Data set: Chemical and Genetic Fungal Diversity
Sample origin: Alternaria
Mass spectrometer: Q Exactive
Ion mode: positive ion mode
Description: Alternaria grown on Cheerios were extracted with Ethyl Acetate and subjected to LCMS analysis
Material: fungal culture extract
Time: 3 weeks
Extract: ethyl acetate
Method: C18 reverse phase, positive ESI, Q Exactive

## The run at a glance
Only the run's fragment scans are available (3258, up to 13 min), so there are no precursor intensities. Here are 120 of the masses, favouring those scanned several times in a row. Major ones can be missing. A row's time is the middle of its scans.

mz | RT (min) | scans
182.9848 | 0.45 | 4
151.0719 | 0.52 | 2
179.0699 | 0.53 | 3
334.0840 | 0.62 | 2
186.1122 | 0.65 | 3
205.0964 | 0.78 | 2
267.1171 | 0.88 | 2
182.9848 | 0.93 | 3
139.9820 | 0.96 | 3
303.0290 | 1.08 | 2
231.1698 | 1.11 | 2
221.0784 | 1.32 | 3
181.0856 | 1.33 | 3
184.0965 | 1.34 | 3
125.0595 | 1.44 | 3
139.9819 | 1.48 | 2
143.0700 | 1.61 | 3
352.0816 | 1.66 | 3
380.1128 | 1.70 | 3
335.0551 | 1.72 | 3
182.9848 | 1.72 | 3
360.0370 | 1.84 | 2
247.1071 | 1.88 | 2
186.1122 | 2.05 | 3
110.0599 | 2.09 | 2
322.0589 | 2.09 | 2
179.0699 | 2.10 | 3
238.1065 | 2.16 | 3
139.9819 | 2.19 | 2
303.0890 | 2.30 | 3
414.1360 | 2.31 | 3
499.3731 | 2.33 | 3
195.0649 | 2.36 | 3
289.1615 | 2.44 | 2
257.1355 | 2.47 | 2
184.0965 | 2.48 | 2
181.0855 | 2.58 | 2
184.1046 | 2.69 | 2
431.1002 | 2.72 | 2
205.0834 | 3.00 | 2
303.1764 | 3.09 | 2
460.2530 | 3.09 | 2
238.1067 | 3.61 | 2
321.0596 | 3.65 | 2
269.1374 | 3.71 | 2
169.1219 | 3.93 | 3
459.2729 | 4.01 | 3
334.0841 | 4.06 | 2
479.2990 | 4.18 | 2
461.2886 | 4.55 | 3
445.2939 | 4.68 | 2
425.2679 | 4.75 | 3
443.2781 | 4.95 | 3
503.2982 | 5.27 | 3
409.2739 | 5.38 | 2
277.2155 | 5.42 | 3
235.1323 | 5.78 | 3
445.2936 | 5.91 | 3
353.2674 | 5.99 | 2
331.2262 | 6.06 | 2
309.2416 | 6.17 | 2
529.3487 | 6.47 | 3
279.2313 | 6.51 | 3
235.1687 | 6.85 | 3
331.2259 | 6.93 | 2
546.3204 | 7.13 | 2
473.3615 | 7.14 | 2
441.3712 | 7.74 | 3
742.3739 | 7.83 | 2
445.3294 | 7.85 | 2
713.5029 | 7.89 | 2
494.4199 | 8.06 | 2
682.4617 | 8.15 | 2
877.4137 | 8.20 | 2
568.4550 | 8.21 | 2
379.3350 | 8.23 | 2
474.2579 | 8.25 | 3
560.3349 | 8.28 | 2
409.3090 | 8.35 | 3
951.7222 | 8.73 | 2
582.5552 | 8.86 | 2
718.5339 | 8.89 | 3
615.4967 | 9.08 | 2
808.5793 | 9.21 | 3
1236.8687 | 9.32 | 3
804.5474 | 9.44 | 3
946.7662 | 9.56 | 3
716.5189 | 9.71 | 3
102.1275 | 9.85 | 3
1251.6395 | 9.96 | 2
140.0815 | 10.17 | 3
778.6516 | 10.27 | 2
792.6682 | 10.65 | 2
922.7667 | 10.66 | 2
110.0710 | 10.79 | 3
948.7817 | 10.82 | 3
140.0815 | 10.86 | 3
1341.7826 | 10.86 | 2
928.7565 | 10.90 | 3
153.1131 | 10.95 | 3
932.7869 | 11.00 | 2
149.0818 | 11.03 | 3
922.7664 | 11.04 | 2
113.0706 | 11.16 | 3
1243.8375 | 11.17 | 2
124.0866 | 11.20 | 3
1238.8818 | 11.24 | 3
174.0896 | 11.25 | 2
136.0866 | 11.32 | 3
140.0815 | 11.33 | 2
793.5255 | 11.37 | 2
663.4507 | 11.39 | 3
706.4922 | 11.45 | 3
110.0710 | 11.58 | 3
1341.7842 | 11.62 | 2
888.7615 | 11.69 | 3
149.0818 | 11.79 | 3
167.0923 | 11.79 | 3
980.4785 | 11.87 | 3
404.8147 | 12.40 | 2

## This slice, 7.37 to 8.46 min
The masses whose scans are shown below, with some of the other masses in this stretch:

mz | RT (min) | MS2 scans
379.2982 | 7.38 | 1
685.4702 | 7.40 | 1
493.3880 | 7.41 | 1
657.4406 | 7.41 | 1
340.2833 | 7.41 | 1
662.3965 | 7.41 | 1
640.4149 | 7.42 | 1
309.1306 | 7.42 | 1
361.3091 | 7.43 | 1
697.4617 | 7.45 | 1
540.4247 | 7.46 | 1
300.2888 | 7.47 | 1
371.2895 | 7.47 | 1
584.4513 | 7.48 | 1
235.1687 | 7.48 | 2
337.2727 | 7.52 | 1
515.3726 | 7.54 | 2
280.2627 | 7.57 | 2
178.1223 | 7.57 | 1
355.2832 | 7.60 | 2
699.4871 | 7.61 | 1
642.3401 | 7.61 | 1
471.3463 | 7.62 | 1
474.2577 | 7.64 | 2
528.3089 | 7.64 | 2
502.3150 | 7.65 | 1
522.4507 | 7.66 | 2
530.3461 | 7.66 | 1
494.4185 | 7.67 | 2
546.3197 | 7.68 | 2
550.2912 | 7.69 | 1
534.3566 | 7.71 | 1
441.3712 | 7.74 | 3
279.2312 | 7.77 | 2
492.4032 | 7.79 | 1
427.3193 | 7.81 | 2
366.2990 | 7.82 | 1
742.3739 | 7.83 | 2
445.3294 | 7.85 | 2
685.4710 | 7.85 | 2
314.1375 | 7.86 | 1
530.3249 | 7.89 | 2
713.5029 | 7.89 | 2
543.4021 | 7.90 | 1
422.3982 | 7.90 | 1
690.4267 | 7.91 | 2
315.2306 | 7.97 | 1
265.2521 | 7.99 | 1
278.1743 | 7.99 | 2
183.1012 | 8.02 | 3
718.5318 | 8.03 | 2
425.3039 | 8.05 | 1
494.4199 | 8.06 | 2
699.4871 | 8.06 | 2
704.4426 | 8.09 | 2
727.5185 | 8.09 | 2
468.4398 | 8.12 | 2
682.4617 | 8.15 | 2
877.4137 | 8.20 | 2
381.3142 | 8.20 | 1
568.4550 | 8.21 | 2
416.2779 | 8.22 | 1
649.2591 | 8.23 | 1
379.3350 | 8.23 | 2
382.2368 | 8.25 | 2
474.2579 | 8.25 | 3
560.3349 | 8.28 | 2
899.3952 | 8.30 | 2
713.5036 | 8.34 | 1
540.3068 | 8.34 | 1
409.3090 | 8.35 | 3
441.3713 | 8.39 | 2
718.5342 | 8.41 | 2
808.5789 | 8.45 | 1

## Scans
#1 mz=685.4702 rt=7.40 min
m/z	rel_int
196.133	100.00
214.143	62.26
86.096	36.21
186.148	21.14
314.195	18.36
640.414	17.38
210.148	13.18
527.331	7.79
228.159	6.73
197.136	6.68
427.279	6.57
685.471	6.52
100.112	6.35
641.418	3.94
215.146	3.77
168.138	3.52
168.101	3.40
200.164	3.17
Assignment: Tentatively Enniatin I, CCC(C)C1OC(=O)C(C(C)C)N(C)C(=O)C(C(C)C)OC(=O)C(C(C)C)N(C)C(=O)C(C(C)CC)OC(=O)C(C(C)C)N(C)C1=O or a related isomer (C35H61N3O9, [M+NH4]+). Likely class: Peptidomimetics.
Annotated peaks: 685.471: C35H65N4O9+ precursor; 640.414: C33H58N3O9+; 527.331: C27H47N2O8+; 427.279: C22H39N2O6+; 314.195: C16H28NO5+; 228.159: C12H22NO3+; 214.143: C11H20NO3+; 210.148: C12H20NO2+; 196.133: C11H18NO2+; 186.148: C10H20NO2+; 100.112: C6H14N+; 86.096: C5H12N+

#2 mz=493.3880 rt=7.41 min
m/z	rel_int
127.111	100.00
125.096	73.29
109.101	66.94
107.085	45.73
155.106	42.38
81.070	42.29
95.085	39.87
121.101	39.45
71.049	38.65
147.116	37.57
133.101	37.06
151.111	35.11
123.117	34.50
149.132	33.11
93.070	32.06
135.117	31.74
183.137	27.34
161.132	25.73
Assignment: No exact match. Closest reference: Panaxatriol, CC1(C)CCCC(C)(C2CCC3(C)C2C(O)CC2C4(C)CCC(O)C(C)(C)C4C(O)CC23C)O1 ([M+H]+ 477.3938), shifted by +15.9949 (+O). Ion C30H53O5+, neutral C30H52O5. Treat the relationship as a lead only.
Annotated peaks: 161.132: C12H17+; 151.111: C10H15O+; 149.132: C11H17+; 147.116: C11H15+; 135.117: C10H15+; 133.101: C10H13+; 127.111: C8H15O+; 125.096: C8H13O+; 123.117: C9H15+; 121.101: C9H13+; 109.101: C8H13+; 107.085: C8H11+; 95.085: C7H11+; 93.070: C7H9+; 81.070: C6H9+; 71.049: C4H7O+

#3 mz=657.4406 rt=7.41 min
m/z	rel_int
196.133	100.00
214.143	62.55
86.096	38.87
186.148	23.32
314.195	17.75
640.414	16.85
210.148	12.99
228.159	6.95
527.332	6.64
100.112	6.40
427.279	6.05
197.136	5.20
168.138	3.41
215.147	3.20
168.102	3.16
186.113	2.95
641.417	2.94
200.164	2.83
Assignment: C33H61N4O9+; most likely C33H57N3O9 as [M+NH4]+. No structure assigned. Likely class: Peptidomimetics.
Annotated peaks: 640.414: C33H58N3O9+; 527.332: C27H47N2O8+; 427.279: C22H39N2O6+; 314.195: C16H28NO5+; 228.159: C12H22NO3+; 214.143: C11H20NO3+; 210.148: C12H20NO2+; 196.133: C11H18NO2+; 186.148: C10H20NO2+; 100.112: C6H14N+; 86.096: C5H12N+
Structure candidates for C33H57N3O9 [M+NH4]+, most likely first: Enniatin B, CC(C)C1OC(=O)C(C(C)C)N(C)C(=O)C(C(C)C)OC(=O)C(C(C)C)N(C)C(=O)C(C(C)C)OC(=O)C(C(C)C)N(C)C1=O: 13%; CCC(C)C1C(=O)OC(C(C)C)C(=O)N(C)C(C(C)C)C(=O)OC(C(C)C)C(=O)N(C)C(CC)C(=O)OC(C(C)C)C(=O)N1C (in silico): 4%; CCC(C)C1C(=O)OC(C(C)C)C(=O)N(C)C(C(C)CC)C(=O)OC(C(C)C)C(=O)N(C)C(C)C(=O)OC(C(C)C)C(=O)N1C: 4%; something else: 79%

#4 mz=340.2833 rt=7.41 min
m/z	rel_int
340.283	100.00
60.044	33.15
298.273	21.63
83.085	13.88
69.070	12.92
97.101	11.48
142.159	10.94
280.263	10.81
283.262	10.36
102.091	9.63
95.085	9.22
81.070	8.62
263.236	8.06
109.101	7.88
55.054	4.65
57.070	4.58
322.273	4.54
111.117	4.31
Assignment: C20H38NO3+; most likely C20H37NO3 as [M+H]+. No structure assigned.
Annotated peaks: 340.283: C20H38NO3+ precursor; 322.273: C20H36NO2+; 298.273: C18H36NO2+; 283.262: C18H35O2+; 280.263: C18H34NO+; 263.236: C18H31O+; 142.159: C9H20N+; 111.117: C8H15+; 109.101: C8H13+; 102.091: C5H12NO+; 97.101: C7H13+; 95.085: C7H11+; 83.085: C6H11+; 81.070: C6H9+; 69.070: C5H9+; 60.044: C2H6NO+; 57.070: C4H9+; 55.054: C4H7+

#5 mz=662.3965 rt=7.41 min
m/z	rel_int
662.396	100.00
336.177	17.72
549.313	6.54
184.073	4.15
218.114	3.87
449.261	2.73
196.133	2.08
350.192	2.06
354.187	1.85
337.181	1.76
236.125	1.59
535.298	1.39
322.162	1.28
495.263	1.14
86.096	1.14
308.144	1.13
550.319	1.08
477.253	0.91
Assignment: Comes out with scan 3, and the two masses fit one molecule, C33H57N3O9, as [M+NH4]+ there and [M+Na]+ here. The ion is then C33H57N3NaO9+.
Annotated peaks: 662.396: C33H57N3NaO9+ precursor; 549.313: C27H46N2NaO8+; 535.298: C26H44N2NaO8+; 449.261: C22H38N2NaO6+; 322.162: C15H25NNaO5+; 308.144: C11H22N3O7+; 236.125: C11H19NNaO3+; 218.114: C11H17NNaO2+; 196.133: C11H18NO2+; 86.096: C5H12N+

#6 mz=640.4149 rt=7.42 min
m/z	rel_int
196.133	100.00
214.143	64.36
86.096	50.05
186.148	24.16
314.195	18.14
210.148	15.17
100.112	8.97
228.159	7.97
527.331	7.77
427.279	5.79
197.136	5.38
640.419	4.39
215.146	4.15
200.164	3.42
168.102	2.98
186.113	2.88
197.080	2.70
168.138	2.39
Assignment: Comes out with scan 3, and the two masses fit one molecule, C33H57N3O9, as [M+NH4]+ there and [M+H]+ here. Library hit: Enniatin B; C33H57N3O9; [M+H]+; C1(C(C)C)OC(=O)C(C(C)C)N(C)C(=O)C(C(C)C)OC(=O)C(C(C)C)N(C)C(=O)C(C(C)C)OC(=O)C(C(C)C)N(C)C1=O. Belongs to Organic acids and derivatives > Peptidomimetics.
Annotated peaks: 640.419: C33H58N3O9+ precursor; 527.331: C27H47N2O8+; 427.279: C22H39N2O6+; 314.195: C16H28NO5+; 214.143: C11H20NO3+; 196.133: C11H18NO2+; 186.148: C10H20NO2+; 168.138: C10H18NO+; 86.096: C5H12N+

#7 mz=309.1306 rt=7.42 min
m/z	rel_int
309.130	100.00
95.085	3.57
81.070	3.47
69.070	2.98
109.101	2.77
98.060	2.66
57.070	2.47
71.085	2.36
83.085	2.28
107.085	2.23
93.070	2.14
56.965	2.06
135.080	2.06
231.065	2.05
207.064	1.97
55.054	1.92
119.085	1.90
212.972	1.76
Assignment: C14H22NaO6+; most likely C14H22O6 as [M+Na]+. No structure assigned.
Annotated peaks: 309.130: C14H22NaO6+ precursor; 207.064: C11H11O4+; 135.080: C9H11O+; 119.085: C9H11+; 109.101: C8H13+; 107.085: C8H11+; 95.085: C7H11+; 93.070: C7H9+; 83.085: C6H11+; 81.070: C6H9+; 71.085: C5H11+; 69.070: C5H9+; 57.070: C4H9+; 55.054: C4H7+

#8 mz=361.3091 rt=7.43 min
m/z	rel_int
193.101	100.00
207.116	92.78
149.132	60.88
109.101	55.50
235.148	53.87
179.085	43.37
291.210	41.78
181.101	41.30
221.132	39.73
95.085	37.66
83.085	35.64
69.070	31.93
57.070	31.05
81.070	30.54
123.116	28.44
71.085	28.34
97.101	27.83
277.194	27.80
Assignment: Tentative composition C24H41O2+.
Annotated peaks: 149.132: C11H17+; 123.116: C9H15+; 109.101: C8H13+; 97.101: C7H13+; 95.085: C7H11+; 83.085: C6H11+; 81.070: C6H9+; 71.085: C5H11+; 69.070: C5H9+; 57.070: C4H9+
Structure candidates for C24H40O2 [M+H]+, most likely first: 5beta-Cholanic acid, CC(CCC(=O)O)C1CCC2C3CCC4CCCCC4(C)C3CCC12C: 21%; Streptoone A, CCC(=O)CCC(C)=CCCC(C)=CCCC=CC(C)CC(C)C(C)=O: 4%; something else: 75%

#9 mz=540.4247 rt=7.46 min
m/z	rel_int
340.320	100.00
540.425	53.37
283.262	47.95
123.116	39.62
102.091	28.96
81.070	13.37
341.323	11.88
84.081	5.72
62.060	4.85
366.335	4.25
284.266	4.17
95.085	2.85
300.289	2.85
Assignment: The ion is C31H58NO6+. Likely class: Fatty Acyls.
Annotated peaks: 540.425: C31H58NO6+ precursor; 366.335: C23H44NO2+; 340.320: C21H42NO2+; 283.262: C18H35O2+; 123.116: C9H15+; 102.091: C5H12NO+; 84.081: C5H10N+; 81.070: C6H9+; 62.060: C2H8NO+

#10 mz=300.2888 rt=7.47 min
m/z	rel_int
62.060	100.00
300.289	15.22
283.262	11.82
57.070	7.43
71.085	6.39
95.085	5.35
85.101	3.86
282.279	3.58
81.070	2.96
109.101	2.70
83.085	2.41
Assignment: Putatively Palmitoylethanolamide (C18H37NO2, [M+H]+): CCCCCCCCCCCCCCCC(=O)NCCO The spectrum does not place double bonds or branches. (Carboximidic acids and derivatives).
Annotated peaks: 300.289: C18H38NO2+ precursor; 283.262: C18H35O2+; 282.279: C18H36NO+; 109.101: C8H13+; 95.085: C7H11+; 85.101: C6H13+; 83.085: C6H11+; 81.070: C6H9+; 71.085: C5H11+; 62.060: C2H8NO+; 57.070: C4H9+

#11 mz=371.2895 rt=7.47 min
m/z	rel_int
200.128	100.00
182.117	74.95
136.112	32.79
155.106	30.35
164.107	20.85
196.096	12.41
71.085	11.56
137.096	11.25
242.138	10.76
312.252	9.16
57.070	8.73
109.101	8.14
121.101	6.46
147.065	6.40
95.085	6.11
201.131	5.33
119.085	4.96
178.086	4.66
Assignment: The ion is C20H39N2O4+. Likely class: Fatty Acyls.
Annotated peaks: 312.252: C18H34NO3+; 242.138: C12H20NO4+; 200.128: C10H18NO3+; 196.096: C10H14NO3+; 182.117: C10H16NO2+; 178.086: C10H12NO2+; 164.107: C10H14NO+; 155.106: C9H15O2+; 147.065: C6H11O4+; 137.096: C9H13O+; 136.112: C9H14N+; 121.101: C9H13+; 119.085: C9H11+; 109.101: C8H13+; 95.085: C7H11+; 71.085: C5H11+; 57.070: C4H9+

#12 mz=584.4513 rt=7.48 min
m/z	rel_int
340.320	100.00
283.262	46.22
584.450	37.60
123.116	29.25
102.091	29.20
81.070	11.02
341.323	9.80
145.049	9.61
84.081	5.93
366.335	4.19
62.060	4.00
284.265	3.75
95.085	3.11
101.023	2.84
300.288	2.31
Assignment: C33H62NO7+; most likely C33H61NO7 as [M+H]+. No structure assigned. Likely class: Fatty Acyls.
Annotated peaks: 584.450: C33H62NO7+ precursor; 366.335: C23H44NO2+; 340.320: C21H42NO2+; 283.262: C18H35O2+; 145.049: C6H9O4+; 123.116: C9H15+; 102.091: C5H12NO+; 84.081: C5H10N+; 81.070: C6H9+; 62.060: C2H8NO+
Structure candidates for C33H61NO7 [M+H]+, most likely first: CCCCCCCCCCCCCCCC(=O)OCCN1C(C)(C)CC(OC(=O)CCC(=O)OCCO)CC1(C)C (in silico): 19%; something else: 81%

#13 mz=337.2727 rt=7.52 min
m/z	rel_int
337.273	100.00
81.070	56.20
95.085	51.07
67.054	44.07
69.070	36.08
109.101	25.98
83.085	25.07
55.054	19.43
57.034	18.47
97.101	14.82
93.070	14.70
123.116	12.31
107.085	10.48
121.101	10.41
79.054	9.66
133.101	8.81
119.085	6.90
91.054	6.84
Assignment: The ion is C21H37O3+.
Annotated peaks: 337.273: C21H37O3+ precursor; 133.101: C10H13+; 123.116: C9H15+; 121.101: C9H13+; 119.085: C9H11+; 109.101: C8H13+; 107.085: C8H11+; 97.101: C7H13+; 95.085: C7H11+; 93.070: C7H9+; 91.054: C7H7+; 83.085: C6H11+; 81.070: C6H9+; 79.054: C6H7+; 69.070: C5H9+; 67.054: C5H7+; 57.034: C3H5O+; 55.054: C4H7+

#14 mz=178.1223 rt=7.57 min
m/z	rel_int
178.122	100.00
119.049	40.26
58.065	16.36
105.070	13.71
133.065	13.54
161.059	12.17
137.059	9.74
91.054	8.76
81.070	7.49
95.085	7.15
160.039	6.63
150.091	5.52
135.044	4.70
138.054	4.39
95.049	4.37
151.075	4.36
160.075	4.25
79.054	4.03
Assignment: The ion is C11H16NO+.
Annotated peaks: 178.122: C11H16NO+ precursor; 150.091: C9H12NO+; 133.065: C9H9O+; 119.049: C8H7O+; 105.070: C8H9+; 95.085: C7H11+; 95.049: C6H7O+; 91.054: C7H7+; 81.070: C6H9+; 79.054: C6H7+; 58.065: C3H8N+
Structure candidates for C11H16NO [M]+, most likely first: (2-formylphenyl)methyl-trimethylazanium, C[N+](C)(C)Cc1ccccc1C=O: 25%; trimethyl(phenacyl)azanium, C[N+](C)(C)CC(=O)c1ccccc1: 4%; (3-formylphenyl)methyl-trimethylazanium, C[N+](C)(C)Cc1cccc(C=O)c1: 3%; something else: 68%

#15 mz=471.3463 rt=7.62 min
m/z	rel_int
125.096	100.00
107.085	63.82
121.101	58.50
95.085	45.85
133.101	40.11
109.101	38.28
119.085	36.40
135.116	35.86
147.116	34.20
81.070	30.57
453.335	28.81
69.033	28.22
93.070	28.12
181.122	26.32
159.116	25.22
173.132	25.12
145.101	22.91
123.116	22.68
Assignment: The ion is C30H47O4+.
Annotated peaks: 453.335: C30H45O3+; 181.122: C11H17O2+; 173.132: C13H17+; 159.116: C12H15+; 147.116: C11H15+; 145.101: C11H13+; 135.116: C10H15+; 133.101: C10H13+; 125.096: C8H13O+; 123.116: C9H15+; 121.101: C9H13+; 119.085: C9H11+; 109.101: C8H13+; 107.085: C8H11+; 95.085: C7H11+; 93.070: C7H9+; 81.070: C6H9+; 69.033: C4H5O+

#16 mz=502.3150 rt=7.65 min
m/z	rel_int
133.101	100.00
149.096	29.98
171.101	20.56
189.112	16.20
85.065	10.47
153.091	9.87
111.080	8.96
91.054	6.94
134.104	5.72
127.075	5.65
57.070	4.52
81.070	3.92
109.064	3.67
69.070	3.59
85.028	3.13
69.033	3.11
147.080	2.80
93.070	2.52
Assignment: C29H40O6, [M+NH4]+: CCCc1ccc(C2OC(C(O)CO)C3OC(c4ccc(CCC)cc4)OC(CCC)C3O2)cc1 or an isomer (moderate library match). Belongs to Benzenoids / Benzene and substituted derivatives.
Annotated peaks: 189.112: C9H17O4+; 171.101: C9H15O3+; 153.091: C9H13O2+; 149.096: C10H13O+; 147.080: C10H11O+; 133.101: C10H13+; 109.064: C7H9O+; 91.054: C7H7+; 85.065: C5H9O+

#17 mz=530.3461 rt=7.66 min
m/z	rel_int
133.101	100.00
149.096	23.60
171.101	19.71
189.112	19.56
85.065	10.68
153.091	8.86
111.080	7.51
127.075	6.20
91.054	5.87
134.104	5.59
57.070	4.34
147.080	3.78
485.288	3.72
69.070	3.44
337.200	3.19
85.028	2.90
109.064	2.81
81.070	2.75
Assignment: The ion is C31H48NO6+. Likely class: Benzene and substituted derivatives.
Annotated peaks: 189.112: C9H17O4+; 171.101: C9H15O3+; 153.091: C9H13O2+; 149.096: C10H13O+; 133.101: C10H13+; 127.075: C7H11O2+; 111.080: C7H11O+; 91.054: C7H7+; 85.065: C5H9O+; 57.070: C4H9+

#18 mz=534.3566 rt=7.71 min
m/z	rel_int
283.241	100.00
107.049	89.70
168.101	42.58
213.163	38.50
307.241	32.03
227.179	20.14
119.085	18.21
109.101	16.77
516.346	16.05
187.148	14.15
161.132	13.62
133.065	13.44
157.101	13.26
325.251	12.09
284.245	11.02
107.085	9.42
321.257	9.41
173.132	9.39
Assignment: Precursor ion composition C34H48NO4+; no structure assigned.
Annotated peaks: 516.346: C34H46NO3+; 325.251: C23H33O+; 321.257: C24H33+; 307.241: C23H31+; 283.241: C21H31+; 227.179: C17H23+; 213.163: C16H21+; 187.148: C14H19+; 173.132: C13H17+; 168.101: C9H14NO2+; 161.132: C12H17+; 157.101: C12H13+; 133.065: C9H9O+; 119.085: C9H11+; 109.101: C8H13+; 107.085: C8H11+; 107.049: C7H7O+

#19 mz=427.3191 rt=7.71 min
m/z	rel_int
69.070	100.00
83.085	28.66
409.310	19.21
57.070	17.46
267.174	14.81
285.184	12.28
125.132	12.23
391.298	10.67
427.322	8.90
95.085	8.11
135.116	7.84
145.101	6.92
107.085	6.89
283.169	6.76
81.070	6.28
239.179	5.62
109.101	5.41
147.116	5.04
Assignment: The ion is C28H43O3+. Likely class: Steroids and steroid derivatives.
Annotated peaks: 427.322: C28H43O3+ precursor; 409.310: C28H41O2+; 391.298: C28H39O+; 285.184: C19H25O2+; 283.169: C19H23O2+; 267.174: C19H23O+; 239.179: C18H23+; 147.116: C11H15+; 145.101: C11H13+; 135.116: C10H15+; 125.132: C9H17+; 109.101: C8H13+; 107.085: C8H11+; 95.085: C7H11+; 83.085: C6H11+; 81.070: C6H9+; 69.070: C5H9+; 57.070: C4H9+

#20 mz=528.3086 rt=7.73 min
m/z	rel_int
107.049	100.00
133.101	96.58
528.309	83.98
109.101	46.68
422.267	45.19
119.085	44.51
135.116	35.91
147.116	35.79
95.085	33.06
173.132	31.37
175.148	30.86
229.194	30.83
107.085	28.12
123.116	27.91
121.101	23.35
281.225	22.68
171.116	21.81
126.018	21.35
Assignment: The ion is C34H42NO4+. Another ion of the same compound would help confirm this.
Annotated peaks: 528.309: C34H42NO4+ precursor; 422.267: C27H36NO3+; 281.225: C21H29+; 229.194: C17H25+; 175.148: C13H19+; 173.132: C13H17+; 171.116: C13H15+; 147.116: C11H15+; 135.116: C10H15+; 133.101: C10H13+; 126.018: C5H4NO3+; 123.116: C9H15+; 121.101: C9H13+; 119.085: C9H11+; 109.101: C8H13+; 107.085: C8H11+; 107.049: C7H7O+; 95.085: C7H11+

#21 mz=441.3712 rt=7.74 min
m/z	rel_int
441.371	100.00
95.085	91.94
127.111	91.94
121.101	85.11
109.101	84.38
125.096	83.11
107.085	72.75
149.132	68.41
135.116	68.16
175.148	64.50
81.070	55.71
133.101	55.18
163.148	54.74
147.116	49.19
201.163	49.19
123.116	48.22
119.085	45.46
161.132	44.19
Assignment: The ion is C30H49O2+. Likely class: Prenol lipids.
Annotated peaks: 441.371: C30H49O2+ precursor; 201.163: C15H21+; 175.148: C13H19+; 163.148: C12H19+; 161.132: C12H17+; 149.132: C11H17+; 147.116: C11H15+; 135.116: C10H15+; 133.101: C10H13+; 127.111: C8H15O+; 125.096: C8H13O+; 123.116: C9H15+; 121.101: C9H13+; 119.085: C9H11+; 109.101: C8H13+; 107.085: C8H11+; 95.085: C7H11+; 81.070: C6H9+

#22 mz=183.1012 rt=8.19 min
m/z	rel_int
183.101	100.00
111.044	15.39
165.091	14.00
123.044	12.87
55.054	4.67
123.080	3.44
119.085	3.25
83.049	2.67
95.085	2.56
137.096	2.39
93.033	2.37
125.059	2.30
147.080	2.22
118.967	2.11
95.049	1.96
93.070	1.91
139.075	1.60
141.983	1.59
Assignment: The ion is C10H15O3+.
Annotated peaks: 183.101: C10H15O3+ precursor; 165.091: C10H13O2+; 147.080: C10H11O+; 139.075: C8H11O2+; 137.096: C9H13O+; 125.059: C7H9O2+; 123.080: C8H11O+; 123.044: C7H7O2+; 119.085: C9H11+; 111.044: C6H7O2+; 95.085: C7H11+; 95.049: C6H7O+; 93.070: C7H9+; 93.033: C6H5O+; 83.049: C5H7O+; 55.054: C4H7+

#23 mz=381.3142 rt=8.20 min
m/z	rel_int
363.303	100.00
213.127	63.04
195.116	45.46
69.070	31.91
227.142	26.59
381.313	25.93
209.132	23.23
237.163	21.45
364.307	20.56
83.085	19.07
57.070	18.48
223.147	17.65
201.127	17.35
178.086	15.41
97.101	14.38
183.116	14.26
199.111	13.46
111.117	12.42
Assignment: The ion is C27H41O+.
Annotated peaks: 381.313: C27H41O+ precursor; 363.303: C27H39+; 237.163: C18H21+; 227.142: C16H19O+; 223.147: C17H19+; 213.127: C15H17O+; 209.132: C16H17+; 201.127: C14H17O+; 199.111: C14H15O+; 195.116: C15H15+; 183.116: C14H15+; 111.117: C8H15+; 97.101: C7H13+; 83.085: C6H11+; 69.070: C5H9+; 57.070: C4H9+

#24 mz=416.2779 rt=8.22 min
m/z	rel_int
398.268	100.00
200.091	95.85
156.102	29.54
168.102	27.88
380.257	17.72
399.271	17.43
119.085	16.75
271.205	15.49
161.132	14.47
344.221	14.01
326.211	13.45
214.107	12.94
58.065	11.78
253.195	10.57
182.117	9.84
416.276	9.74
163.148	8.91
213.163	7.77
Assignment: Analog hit: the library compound | CCC(C)c1c(O)c(C(=O)C2C3C(C)CC(C)CC3C=CC2C2(C)OC2C)c(O)n1C | [M+H]+ | delta -14.0157 | -CH2. Formula C25H37NO4, [M+H]+. Suggests one CH2 fewer (demethylated form or lower homolog). The link is tentative.
Annotated peaks: 416.276: C25H38NO4+ precursor; 398.268: C25H36NO3+; 380.257: C25H34NO2+; 344.221: C21H30NO3+; 326.211: C21H28NO2+; 214.107: C10H16NO4+; 213.163: C16H21+; 200.091: C9H14NO4+; 182.117: C10H16NO2+; 168.102: C9H14NO2+; 163.148: C12H19+; 161.132: C12H17+; 156.102: C8H14NO2+; 119.085: C9H11+

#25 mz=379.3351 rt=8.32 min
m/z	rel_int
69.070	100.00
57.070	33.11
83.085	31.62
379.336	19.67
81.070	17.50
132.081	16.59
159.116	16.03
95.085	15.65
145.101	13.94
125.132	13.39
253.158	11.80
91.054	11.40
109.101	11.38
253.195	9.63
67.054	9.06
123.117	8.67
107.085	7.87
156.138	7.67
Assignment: The ion is C28H43+. Likely class: Steroids and steroid derivatives.
Annotated peaks: 379.336: C28H43+ precursor; 253.195: C19H25+; 159.116: C12H15+; 145.101: C11H13+; 125.132: C9H17+; 123.117: C9H15+; 109.101: C8H13+; 107.085: C8H11+; 95.085: C7H11+; 91.054: C7H7+; 83.085: C6H11+; 81.070: C6H9+; 69.070: C5H9+; 67.054: C5H7+; 57.070: C4H9+
Structure candidates, most likely first: Ergosterol, CC(C)C(C)C=CC(C)C1CCC2C3=CC=C4CC(O)CCC4(C)C3CCC21C as [M+H-H2O]+: 26%; CC(C)C(C)C=CC(C)C1CCC2C3C(O)C=C4CC(O)CCC4(C)C3CCC12C as [M+H-2H2O]+: 8%; CC1=C(C=CC2=CCCC3(C)C2CCC3C(C)C=CC(C)C(C)C)CC(O)CC1 as [M+H-H2O]+: 4%; ergosta-7,22-diene-3beta,6beta-diol, CC(C)C(C)C=CC(C)C1CCC2C3=CC(O)C4CC(O)CCC4(C)C3CCC21C as [M+H-2H2O]+: 3%; something else: 59%

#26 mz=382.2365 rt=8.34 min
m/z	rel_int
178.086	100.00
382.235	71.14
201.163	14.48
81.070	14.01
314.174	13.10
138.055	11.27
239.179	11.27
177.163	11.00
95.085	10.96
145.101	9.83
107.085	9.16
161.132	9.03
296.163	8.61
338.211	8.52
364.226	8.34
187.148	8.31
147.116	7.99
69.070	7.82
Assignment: The ion is C24H32NO3+.
Annotated peaks: 382.235: C24H32NO3+ precursor; 364.226: C24H30NO2+; 338.211: C22H28NO2+; 314.174: C19H24NO3+; 296.163: C19H22NO2+; 239.179: C18H23+; 201.163: C15H21+; 187.148: C14H19+; 178.086: C10H12NO2+; 177.163: C13H21+; 161.132: C12H17+; 147.116: C11H15+; 145.101: C11H13+; 138.055: C7H8NO2+; 107.085: C8H11+; 95.085: C7H11+; 81.070: C6H9+; 69.070: C5H9+
Structure candidates for C24H33NO4 [M+H-H2O]+, most likely first: CC=CC=CC1C=CC2CC(C)CCC2C1(C)C(=O)c1c(O)[nH]c(C(C)O)c1O: 11%; something else: 89%

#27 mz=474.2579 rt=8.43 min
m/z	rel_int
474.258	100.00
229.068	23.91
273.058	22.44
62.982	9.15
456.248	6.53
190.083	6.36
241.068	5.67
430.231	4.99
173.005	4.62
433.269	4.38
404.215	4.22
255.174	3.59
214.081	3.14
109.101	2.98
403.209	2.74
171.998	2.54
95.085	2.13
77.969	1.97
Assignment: Neutral losses: H2O to 456.248. By mass alone: 109.101 C8H13+, 95.085 C7H11+.

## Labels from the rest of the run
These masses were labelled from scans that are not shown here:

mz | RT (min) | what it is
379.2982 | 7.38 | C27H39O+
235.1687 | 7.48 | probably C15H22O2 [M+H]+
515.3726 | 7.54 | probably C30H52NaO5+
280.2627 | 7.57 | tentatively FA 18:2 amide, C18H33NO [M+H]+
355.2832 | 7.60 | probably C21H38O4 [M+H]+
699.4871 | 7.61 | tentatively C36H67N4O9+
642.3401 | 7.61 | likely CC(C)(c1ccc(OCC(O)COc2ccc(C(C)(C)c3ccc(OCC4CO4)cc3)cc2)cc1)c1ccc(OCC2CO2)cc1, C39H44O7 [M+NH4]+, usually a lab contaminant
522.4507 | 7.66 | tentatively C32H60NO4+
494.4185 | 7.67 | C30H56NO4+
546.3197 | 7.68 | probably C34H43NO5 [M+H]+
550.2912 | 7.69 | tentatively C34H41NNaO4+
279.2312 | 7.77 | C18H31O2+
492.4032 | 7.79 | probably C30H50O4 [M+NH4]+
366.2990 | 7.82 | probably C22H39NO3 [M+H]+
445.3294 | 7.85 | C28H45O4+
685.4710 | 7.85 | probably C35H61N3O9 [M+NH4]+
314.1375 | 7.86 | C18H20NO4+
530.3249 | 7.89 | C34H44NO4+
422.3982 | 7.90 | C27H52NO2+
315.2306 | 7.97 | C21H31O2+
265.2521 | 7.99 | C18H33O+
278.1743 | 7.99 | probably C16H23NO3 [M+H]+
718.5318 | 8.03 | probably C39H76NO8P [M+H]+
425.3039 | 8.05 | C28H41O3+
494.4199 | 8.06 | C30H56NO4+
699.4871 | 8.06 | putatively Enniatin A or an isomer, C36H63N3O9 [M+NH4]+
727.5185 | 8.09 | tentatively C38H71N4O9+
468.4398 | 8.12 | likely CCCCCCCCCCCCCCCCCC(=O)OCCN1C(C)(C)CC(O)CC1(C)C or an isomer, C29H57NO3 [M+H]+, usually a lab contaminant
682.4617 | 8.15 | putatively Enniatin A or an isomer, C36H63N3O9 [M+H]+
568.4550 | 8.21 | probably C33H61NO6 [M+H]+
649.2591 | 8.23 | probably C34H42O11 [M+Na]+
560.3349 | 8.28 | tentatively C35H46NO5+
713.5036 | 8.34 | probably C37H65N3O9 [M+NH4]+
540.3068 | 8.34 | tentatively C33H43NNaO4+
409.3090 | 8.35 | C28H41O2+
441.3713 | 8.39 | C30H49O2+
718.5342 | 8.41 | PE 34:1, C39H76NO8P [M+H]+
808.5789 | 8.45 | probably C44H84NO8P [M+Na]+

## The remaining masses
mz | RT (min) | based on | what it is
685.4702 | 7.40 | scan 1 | tentatively Enniatin I or an isomer, C35H61N3O9 [M+NH4]+
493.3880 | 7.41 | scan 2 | probably C30H52O5 [M+H]+
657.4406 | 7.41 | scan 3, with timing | probably [M+NH4]+ of the molecule that gives 640.4149 (putatively Enniatin B)
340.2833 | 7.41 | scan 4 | probably C20H37NO3 [M+H]+
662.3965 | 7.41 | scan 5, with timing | probably [M+Na]+ of the molecule that gives 640.4149 (putatively Enniatin B)
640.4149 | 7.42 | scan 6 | putatively Enniatin B, C33H57N3O9 [M+H]+
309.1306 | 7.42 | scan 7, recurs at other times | probably C14H22O6 [M+Na]+ (perhaps background, or a peak's tail)
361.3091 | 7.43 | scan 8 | tentatively C24H41O2+
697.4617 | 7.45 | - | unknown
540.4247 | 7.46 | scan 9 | C31H58NO6+
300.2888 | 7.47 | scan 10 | putatively Palmitoylethanolamide or an isomer, C18H37NO2 [M+H]+
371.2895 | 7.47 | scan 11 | C20H39N2O4+
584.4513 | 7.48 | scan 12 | probably C33H61NO7 [M+H]+
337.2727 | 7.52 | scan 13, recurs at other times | C21H37O3+ (perhaps background, or a peak's tail)
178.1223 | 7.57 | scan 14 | C11H16NO+
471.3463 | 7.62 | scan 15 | C30H47O4+
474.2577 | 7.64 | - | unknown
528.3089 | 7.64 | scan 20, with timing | probably [M+H-H2O]+ of the molecule that gives 546.3197 (C34H43NO5)
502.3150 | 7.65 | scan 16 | tentatively CCCc1ccc(C2OC(C(O)CO)C3OC(c4ccc(CCC)cc4)OC(CCC)C3O2)cc1 or an isomer, C29H40O6 [M+NH4]+
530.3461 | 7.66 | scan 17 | C31H48NO6+
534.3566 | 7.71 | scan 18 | C34H48NO4+
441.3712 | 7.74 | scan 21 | C30H49O2+
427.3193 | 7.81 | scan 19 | C28H43O3+
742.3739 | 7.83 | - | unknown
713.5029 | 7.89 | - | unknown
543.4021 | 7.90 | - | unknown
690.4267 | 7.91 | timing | probably [M+Na]+ of the molecule that gives 685.4710 (C35H61N3O9)
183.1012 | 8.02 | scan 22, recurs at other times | C10H15O3+ (perhaps background, or a peak's tail)
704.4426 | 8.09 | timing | probably [M+Na]+ of the molecule that gives 682.4617 (putatively Enniatin A or an isomer)
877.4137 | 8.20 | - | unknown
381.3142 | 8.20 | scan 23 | C27H41O+
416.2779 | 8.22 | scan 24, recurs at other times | probably C25H37NO4 [M+H]+ (perhaps background, or a peak's tail)
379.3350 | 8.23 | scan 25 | C28H43+
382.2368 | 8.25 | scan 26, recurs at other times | C24H32NO3+ (perhaps background, or a peak's tail)
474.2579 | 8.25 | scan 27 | unknown
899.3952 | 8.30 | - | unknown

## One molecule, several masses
- At 7.42 min, 3 masses probably come from one molecule, putatively Enniatin B (C33H57N3O9): 640.4149 [M+H]+, 662.3965 [M+Na]+ and 657.4406 [M+NH4]+.
- At 7.68 min, 2 masses probably come from one molecule, C34H43NO5: 546.3197 [M+H]+ and 528.3089 [M+H-H2O]+.
- At 7.85 min, 2 masses probably come from one molecule, C35H61N3O9: 685.4710 [M+NH4]+ and 690.4267 [M+Na]+.
- At 8.15 min, 2 masses probably come from one molecule, putatively Enniatin A or an isomer (C36H63N3O9): 682.4617 [M+H]+ and 704.4426 [M+Na]+.